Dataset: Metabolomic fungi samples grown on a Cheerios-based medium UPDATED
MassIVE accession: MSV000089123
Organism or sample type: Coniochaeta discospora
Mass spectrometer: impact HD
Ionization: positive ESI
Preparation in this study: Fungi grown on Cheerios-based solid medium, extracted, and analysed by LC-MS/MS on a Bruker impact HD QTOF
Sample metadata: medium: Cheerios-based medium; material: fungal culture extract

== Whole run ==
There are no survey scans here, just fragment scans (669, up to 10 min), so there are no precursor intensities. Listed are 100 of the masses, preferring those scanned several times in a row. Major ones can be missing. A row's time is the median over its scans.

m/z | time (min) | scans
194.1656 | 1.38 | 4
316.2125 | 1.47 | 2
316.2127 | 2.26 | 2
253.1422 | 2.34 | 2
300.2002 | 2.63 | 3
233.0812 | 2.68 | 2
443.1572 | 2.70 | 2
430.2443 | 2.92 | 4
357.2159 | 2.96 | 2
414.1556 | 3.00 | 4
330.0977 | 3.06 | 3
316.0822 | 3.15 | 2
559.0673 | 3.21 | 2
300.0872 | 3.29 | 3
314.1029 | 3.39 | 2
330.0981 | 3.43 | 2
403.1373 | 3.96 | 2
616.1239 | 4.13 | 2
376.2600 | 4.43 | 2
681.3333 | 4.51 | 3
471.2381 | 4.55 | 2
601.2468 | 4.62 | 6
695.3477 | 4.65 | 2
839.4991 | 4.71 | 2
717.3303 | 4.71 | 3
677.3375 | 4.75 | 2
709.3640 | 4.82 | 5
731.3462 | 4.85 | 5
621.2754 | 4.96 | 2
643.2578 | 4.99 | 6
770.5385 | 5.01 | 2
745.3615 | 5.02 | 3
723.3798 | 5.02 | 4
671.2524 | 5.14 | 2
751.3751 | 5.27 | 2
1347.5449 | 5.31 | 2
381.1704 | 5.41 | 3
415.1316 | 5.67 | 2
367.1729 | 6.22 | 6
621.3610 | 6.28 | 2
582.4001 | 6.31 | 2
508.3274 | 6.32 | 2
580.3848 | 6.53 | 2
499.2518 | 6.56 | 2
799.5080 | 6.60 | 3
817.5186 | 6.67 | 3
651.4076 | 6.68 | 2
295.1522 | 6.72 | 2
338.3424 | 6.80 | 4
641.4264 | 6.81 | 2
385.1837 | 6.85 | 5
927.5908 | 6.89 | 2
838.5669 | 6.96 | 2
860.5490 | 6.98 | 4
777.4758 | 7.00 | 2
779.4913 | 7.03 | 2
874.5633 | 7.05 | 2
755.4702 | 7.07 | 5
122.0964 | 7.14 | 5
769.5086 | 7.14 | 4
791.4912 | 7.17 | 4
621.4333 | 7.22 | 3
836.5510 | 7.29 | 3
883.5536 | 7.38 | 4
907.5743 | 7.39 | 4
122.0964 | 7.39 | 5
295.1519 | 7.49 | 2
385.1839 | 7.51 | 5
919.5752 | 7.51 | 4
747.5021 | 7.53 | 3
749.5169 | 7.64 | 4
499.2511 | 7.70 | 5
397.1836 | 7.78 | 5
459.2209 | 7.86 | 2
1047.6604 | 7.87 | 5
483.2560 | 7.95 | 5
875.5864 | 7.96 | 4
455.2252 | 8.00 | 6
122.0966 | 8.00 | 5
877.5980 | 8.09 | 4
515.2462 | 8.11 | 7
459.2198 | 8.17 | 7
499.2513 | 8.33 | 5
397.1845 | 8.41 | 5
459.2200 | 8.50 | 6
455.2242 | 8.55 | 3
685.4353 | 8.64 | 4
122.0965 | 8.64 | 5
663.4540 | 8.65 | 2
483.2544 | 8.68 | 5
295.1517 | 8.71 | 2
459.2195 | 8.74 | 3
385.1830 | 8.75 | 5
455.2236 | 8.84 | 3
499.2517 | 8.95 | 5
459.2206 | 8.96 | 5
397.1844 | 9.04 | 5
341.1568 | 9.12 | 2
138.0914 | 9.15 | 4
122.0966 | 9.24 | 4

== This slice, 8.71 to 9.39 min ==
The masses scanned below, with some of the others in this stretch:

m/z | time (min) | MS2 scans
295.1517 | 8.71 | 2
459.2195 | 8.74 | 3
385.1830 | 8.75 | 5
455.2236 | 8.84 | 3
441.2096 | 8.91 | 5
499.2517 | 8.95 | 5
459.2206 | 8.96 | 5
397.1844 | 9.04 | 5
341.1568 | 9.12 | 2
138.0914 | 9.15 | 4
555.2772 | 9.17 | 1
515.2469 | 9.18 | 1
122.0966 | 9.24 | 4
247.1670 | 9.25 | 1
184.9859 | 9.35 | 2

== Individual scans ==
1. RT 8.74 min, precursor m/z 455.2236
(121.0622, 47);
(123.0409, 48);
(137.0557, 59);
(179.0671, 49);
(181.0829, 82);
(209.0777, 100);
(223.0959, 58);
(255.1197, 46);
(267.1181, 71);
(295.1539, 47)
Ion formula probably C21H36NaO9+. This scan alone may not settle the call.

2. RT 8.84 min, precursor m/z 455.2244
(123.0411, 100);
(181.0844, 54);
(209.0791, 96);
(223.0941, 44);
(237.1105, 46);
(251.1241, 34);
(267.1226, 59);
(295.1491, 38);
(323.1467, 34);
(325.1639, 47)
Ion formula probably C21H36NaO9+. This scan alone may not settle the call.
Peak formulas, by exact mass:
m/z 181.0844 C8H14NaO3+
m/z 223.0941 C10H16NaO4+
m/z 237.1105 C11H18NaO4+
m/z 267.1226 C14H19O5+
m/z 323.1467 C15H24NaO6+
m/z 325.1639 C15H26NaO6+

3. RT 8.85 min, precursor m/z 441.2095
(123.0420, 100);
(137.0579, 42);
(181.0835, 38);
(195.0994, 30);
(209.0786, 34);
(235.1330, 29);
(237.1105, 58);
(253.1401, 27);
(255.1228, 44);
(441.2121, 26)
C20H34NaO9+; most likely C20H34O9 as [M+Na]+. No structure assigned. This scan alone may not settle the call.
Peak formulas, by exact mass:
m/z 137.0579 C6H10NaO2+
m/z 181.0835 C8H14NaO3+
m/z 195.0994 C9H16NaO3+
m/z 235.1330 C14H19O3+
m/z 237.1105 C11H18NaO4+
m/z 255.1228 C13H19O5+
m/z 441.2121 precursor

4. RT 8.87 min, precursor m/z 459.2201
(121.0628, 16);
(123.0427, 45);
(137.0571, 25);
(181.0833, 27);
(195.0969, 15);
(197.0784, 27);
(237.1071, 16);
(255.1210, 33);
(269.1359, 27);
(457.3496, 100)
Probably not a sample metabolite as such: magnesium adduct ion, MgC16H38N3O8Cl+.

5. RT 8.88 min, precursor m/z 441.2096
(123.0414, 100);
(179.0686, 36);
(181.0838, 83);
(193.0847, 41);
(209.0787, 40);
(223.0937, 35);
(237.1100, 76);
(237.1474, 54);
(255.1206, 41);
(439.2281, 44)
C20H34NaO9+; most likely C20H34O9 as [M+Na]+. No structure assigned. This scan alone may not settle the call.
Peak formulas, by exact mass:
m/z 179.0686 C8H12NaO3+
m/z 181.0838 C8H14NaO3+
m/z 193.0847 C9H14NaO3+
m/z 223.0937 C10H16NaO4+
m/z 237.1100 C11H18NaO4+
m/z 237.1474 C12H22NaO3+
m/z 255.1206 C11H20NaO5+

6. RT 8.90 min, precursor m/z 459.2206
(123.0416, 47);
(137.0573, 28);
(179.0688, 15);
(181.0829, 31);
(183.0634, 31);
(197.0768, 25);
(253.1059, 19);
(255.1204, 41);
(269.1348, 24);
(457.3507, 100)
Probably not a sample metabolite as such: magnesium adduct ion, MgC16H38N3O8Cl+.

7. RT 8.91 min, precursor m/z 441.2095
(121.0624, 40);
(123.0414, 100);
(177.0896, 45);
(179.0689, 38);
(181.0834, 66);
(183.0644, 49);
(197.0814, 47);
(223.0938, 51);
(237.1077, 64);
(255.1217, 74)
C20H34NaO9+; most likely C20H34O9 as [M+Na]+. No structure assigned. This scan alone may not settle the call.
Peak formulas, by exact mass:
m/z 121.0624 C6H10NaO+
m/z 177.0896 C9H14NaO2+
m/z 179.0689 C8H12NaO3+
m/z 181.0834 C8H14NaO3+
m/z 197.0814 C10H13O4+
m/z 223.0938 C10H16NaO4+
m/z 255.1217 C11H20NaO5+

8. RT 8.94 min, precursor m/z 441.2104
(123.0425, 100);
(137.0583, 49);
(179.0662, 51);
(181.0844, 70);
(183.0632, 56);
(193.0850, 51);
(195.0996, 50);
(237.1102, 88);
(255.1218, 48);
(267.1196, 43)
C20H34NaO9+; most likely C20H34O9 as [M+Na]+. No structure assigned. This scan alone may not settle the call.
Peak formulas, by exact mass:
m/z 137.0583 C6H10NaO2+
m/z 181.0844 C8H14NaO3+
m/z 183.0632 C7H12NaO4+
m/z 195.0996 C9H16NaO3+
m/z 237.1102 C11H18NaO4+
m/z 255.1218 C11H20NaO5+

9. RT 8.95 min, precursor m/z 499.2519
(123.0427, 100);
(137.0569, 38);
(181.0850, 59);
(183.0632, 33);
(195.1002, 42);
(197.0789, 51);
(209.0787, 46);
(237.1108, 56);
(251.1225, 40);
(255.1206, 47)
Not annotated.

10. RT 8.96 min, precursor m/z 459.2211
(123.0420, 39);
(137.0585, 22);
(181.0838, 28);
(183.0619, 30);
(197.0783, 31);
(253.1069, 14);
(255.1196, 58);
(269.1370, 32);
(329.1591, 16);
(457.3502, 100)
Probably not a sample metabolite as such: magnesium adduct ion, MgC16H38N3O8Cl+.

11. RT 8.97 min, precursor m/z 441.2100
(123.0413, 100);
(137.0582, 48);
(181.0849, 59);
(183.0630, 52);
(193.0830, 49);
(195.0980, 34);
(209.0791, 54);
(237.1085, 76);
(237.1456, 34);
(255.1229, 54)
C20H34NaO9+; most likely C20H34O9 as [M+Na]+. No structure assigned. This scan alone may not settle the call.
Peak formulas, by exact mass:
m/z 137.0582 C6H10NaO2+
m/z 181.0849 C8H14NaO3+
m/z 183.0630 C7H12NaO4+
m/z 193.0830 C9H14NaO3+
m/z 255.1229 C13H19O5+

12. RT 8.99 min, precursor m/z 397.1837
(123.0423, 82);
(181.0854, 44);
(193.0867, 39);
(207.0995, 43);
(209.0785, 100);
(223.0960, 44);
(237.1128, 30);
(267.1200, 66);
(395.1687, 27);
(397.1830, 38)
C18H30NaO8+; most likely C18H30O8 as [M+Na]+. No structure assigned. This scan alone may not settle the call.
Peak formulas, by exact mass:
m/z 181.0854 C10H13O3+
m/z 193.0867 C11H13O3+
m/z 207.0995 C10H16NaO3+
m/z 237.1128 C13H17O4+
m/z 267.1200 C12H20NaO5+
m/z 397.1830 precursor

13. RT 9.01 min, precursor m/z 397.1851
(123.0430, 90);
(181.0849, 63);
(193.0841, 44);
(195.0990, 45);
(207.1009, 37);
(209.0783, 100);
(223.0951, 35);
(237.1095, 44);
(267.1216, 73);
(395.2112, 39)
Ion formula probably C20H29O8+. This scan alone may not settle the call.

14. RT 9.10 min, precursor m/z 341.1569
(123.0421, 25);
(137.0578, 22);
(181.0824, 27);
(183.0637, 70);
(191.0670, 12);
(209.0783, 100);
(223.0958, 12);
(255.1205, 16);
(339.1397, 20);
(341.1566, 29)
Ion formula probably C15H26NaO7+. This spectrum alone may not be enough to confirm it.
Peak formulas, by exact mass:
m/z 137.0578 C6H10NaO2+
m/z 183.0637 C7H12NaO4+
m/z 255.1205 C11H20NaO5+
m/z 341.1566 precursor

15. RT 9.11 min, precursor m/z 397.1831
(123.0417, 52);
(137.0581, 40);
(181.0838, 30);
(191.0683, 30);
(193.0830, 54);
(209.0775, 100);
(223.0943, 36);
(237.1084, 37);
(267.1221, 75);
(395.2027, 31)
C18H30NaO8+; most likely C18H30O8 as [M+Na]+. No structure assigned. This scan alone may not settle the call.
Peak formulas, by exact mass:
m/z 137.0581 C6H10NaO2+
m/z 181.0838 C8H14NaO3+
m/z 191.0683 C9H12NaO3+
m/z 193.0830 C9H14NaO3+
m/z 223.0943 C10H16NaO4+

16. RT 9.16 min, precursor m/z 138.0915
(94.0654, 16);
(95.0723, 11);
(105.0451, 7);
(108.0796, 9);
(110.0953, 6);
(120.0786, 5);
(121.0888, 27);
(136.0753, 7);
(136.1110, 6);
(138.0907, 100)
C8H12NO+; most likely C8H11NO as [M+H]+. No structure assigned. This scan alone may not settle the call.
Peak formulas, by exact mass:
m/z 94.0654 C6H8N+
m/z 121.0888 C8H11N+•
m/z 138.0907 precursor

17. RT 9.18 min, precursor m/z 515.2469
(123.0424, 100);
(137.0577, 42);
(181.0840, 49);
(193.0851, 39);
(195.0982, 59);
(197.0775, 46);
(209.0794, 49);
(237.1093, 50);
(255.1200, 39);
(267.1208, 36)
Ion formula probably C23H40NaO11+. This scan alone may not settle the call.
Peak formulas, by exact mass:
m/z 137.0577 C6H10NaO2+
m/z 181.0840 C8H14NaO3+
m/z 255.1200 C11H20NaO5+
m/z 267.1208 C12H20NaO5+

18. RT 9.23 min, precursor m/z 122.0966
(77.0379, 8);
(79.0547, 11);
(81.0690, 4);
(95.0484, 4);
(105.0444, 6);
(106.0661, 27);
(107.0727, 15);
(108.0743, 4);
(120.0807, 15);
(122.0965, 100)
C8H12N+; most likely C8H11N as [M+H]+. No structure assigned.
Candidates for C8H11N [M+H]+, with the chance of each:
2,4,6-Trimethylpyridine, Cc1cc(C)nc(C)c1 (21%)
3,5-Xylidine, Cc1cc(C)cc(N)c1 (4%)
2,3-Xylidine, Cc1cccc(N)c1C (3%)
2,4-Dimethylaniline, Cc1ccc(N)c(C)c1 (3%)
other (69%)
Peak formulas, by exact mass:
m/z 77.0379 C6H5+
m/z 79.0547 C6H7+
m/z 106.0661 C7H8N+
m/z 107.0727 C7H9N+•
m/z 122.0965 precursor

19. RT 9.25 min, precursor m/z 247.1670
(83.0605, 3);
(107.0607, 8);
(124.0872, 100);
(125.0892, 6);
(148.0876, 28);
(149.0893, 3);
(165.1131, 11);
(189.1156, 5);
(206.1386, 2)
Ion formula probably C12H19N6+.
Peak formulas, by exact mass:
m/z 107.0607 C6H7N2+
m/z 124.0872 C6H10N3+
m/z 148.0876 C8H10N3+
m/z 165.1131 C8H13N4+

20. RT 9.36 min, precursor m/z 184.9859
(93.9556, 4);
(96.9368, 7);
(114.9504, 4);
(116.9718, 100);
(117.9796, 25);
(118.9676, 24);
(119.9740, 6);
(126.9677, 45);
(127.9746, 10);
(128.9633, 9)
Likely inorganic or metal-containing ion.

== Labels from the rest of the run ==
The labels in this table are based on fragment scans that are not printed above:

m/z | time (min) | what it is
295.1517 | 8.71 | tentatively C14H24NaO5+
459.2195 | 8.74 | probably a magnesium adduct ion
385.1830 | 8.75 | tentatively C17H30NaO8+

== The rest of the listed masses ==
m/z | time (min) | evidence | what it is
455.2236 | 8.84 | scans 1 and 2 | tentatively C21H36NaO9+
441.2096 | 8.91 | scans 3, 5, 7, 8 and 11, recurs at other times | probably C20H34O9 [M+Na]+ (perhaps background, or a peak's tail)
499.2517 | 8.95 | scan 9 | unknown
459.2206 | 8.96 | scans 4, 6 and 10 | probably a magnesium adduct ion
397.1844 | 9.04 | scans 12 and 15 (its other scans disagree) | probably C18H30O8 [M+Na]+
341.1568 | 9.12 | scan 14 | tentatively C15H26NaO7+
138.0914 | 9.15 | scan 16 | probably C8H11NO [M+H]+
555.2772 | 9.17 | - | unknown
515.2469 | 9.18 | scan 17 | tentatively C23H40NaO11+
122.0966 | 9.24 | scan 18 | probably C8H11N [M+H]+
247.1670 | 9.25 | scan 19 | tentatively C12H19N6+
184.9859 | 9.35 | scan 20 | probably an inorganic or metal-containing ion